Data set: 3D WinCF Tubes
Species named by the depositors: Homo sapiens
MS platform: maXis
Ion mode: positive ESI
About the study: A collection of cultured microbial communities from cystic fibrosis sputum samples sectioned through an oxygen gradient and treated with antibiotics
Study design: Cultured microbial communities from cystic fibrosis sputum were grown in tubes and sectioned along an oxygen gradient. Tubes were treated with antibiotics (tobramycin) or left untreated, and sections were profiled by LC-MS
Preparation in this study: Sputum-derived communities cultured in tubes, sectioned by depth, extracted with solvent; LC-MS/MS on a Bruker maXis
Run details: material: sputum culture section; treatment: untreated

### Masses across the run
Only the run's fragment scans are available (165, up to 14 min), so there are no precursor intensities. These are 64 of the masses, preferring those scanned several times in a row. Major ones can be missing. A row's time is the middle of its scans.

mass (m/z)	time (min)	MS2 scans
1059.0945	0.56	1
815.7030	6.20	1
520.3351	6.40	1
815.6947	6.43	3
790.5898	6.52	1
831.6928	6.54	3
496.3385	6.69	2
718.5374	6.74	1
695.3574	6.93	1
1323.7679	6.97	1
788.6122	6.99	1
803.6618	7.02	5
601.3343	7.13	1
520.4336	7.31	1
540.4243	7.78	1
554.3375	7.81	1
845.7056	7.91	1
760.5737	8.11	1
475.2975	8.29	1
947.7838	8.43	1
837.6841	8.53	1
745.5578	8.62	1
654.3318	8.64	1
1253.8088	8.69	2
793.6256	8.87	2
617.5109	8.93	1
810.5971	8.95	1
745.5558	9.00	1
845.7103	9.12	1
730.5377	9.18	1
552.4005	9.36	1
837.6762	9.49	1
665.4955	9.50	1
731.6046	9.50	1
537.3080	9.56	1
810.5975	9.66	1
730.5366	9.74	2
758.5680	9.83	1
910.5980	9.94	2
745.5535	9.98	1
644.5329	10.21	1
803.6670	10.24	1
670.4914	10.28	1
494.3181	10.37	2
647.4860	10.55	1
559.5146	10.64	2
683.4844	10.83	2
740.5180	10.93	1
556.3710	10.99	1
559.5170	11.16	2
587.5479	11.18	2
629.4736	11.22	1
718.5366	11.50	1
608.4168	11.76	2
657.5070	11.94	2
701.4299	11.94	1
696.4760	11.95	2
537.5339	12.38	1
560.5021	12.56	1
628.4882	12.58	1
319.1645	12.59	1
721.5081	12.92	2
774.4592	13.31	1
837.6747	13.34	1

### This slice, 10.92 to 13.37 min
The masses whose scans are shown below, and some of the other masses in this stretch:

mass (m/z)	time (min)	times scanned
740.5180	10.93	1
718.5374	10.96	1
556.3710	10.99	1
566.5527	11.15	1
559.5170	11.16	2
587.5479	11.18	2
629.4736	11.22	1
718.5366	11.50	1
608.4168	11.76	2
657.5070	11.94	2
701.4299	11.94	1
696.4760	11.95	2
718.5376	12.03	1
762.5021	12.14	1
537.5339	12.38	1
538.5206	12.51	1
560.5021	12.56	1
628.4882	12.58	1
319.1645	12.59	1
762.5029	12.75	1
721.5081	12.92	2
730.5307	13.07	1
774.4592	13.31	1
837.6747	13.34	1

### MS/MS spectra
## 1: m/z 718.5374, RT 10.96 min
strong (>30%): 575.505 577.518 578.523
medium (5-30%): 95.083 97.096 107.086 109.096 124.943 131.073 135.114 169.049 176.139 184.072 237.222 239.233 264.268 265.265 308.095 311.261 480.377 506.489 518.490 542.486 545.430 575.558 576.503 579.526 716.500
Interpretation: Composition C39H77NO8P+; not identified further. Class: Glycerophospholipids.
Assigned peaks: 107.086: C8H11+; 169.049: C8H9O4+; 237.222: C16H29O+; 264.268: C18H34N+; 480.377: C25H55NO5P+; 506.489: C33H64NO2+; 518.490: C34H64NO2+; 545.430: C31H62O5P+; 575.505: C37H67O4+; 577.518: C37H69O4+; 578.523: C33H73NO4P+

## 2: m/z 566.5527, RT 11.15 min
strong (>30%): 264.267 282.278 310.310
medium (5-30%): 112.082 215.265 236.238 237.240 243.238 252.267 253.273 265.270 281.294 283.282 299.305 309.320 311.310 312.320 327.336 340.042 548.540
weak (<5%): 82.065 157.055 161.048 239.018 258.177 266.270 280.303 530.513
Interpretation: ceramide; Cer 18:1;O2/18:0; C36H71NO3; [M+H]+.
Assigned peaks: 82.065: C5H8N+; 236.238: C16H30N+; 252.267: C17H34N+; 264.267: C18H34N+; 282.278: C18H36NO+; 310.310: C20H40NO+; 548.540: C36H70NO2+ loss of H2O

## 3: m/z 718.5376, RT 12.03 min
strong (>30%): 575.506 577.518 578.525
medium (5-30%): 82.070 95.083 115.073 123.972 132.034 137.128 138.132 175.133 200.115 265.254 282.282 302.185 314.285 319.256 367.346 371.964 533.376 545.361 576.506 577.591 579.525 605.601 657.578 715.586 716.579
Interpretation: Level 3: PE 34:1 | C39H76NO8P | [M+H]+.
Assigned peaks: 175.133: C9H19O3+; 265.254: C18H33O+; 302.185: C15H29NO3P+; 314.285: C22H36N+; 545.361: C29H54O7P+; 575.506: C37H67O4+; 577.518: C37H69O4+; 578.525: C33H73NO4P+

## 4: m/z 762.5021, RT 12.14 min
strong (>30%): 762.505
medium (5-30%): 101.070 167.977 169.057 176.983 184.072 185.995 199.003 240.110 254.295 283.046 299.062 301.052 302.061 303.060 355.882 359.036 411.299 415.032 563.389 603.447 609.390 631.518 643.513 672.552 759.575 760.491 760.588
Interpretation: Level 4: C43H73NO8P+.
Assigned peaks: 185.995: C6H5NO4P+; 303.060: C12H16O7P+; 411.299: C24H44O3P+; 609.390: C34H58O7P+; 762.505: C43H73NO8P+ (precursor)

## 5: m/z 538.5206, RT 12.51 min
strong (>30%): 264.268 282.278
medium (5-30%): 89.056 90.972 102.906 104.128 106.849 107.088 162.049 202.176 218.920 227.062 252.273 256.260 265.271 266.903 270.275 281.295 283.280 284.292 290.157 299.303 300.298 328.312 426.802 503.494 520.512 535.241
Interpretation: ceramide; Cer 18:1;O2/16:0; C34H67NO3; [M+H]+.
Assigned peaks: 264.268: C18H34N+; 282.278: C18H36NO+; 284.292: C18H38NO+

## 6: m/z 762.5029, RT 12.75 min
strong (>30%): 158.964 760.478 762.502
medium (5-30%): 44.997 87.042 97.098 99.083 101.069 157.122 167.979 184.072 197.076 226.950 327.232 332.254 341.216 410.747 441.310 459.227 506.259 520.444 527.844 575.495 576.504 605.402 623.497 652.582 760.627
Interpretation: Formula only (level 4): ion C43H73NO8P+; adduct uncertain.
Assigned peaks: 44.997: CHO2+; 157.122: C9H17O2+; 327.232: C22H31O2+; 441.310: C25H46O4P+; 459.227: C26H36O5P+; 520.444: C29H63NO4P+; 762.502: C43H73NO8P+ (precursor)

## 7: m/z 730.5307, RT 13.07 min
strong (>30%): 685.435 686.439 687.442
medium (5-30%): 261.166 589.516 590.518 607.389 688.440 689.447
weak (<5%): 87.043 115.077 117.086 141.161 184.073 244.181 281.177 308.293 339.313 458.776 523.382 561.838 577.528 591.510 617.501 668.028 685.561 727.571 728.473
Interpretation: Best ion formula, uncertain: C40H77NO8P+. A better scan would help confirm this. Some main peaks are unassigned, so the spectrum may be mixed.

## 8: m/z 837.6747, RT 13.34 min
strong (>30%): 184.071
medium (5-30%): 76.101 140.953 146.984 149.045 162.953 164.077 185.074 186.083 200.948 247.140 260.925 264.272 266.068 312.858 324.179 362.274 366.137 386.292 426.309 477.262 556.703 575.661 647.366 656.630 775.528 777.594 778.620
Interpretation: Best ion formula, uncertain: C47H95N2NaO6P+. Another ion of the same compound would help confirm this.

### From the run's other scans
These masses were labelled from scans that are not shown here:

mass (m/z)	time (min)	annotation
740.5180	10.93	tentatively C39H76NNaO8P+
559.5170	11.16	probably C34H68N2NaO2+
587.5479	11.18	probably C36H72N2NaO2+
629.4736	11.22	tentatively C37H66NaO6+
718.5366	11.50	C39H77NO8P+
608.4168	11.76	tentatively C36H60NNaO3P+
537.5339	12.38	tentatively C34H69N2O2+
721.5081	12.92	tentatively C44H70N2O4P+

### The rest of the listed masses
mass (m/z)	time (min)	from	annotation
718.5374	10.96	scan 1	C39H77NO8P+
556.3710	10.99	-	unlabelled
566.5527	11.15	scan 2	Cer 18:1;O2/18:0, C36H71NO3 [M+H]+
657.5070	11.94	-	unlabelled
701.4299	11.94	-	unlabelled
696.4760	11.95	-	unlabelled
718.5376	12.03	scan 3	PE 34:1, C39H76NO8P [M+H]+
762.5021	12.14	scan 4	C43H73NO8P+
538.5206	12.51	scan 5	Cer 18:1;O2/16:0, C34H67NO3 [M+H]+
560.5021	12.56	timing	probably [M+Na]+ of the molecule that gives 538.5206 (Cer 18:1;O2/16:0)
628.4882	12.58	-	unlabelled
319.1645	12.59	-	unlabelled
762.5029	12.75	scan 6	C43H73NO8P+
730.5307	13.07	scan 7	tentatively C40H77NO8P+ (the spectrum may be mixed)
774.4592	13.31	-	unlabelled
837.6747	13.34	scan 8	tentatively C47H95N2NaO6P+

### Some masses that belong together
- At 12.51 min, 2 masses probably come from one molecule, Cer 18:1;O2/16:0 (C34H67NO3): 538.5206 [M+H]+ and 560.5021 [M+Na]+.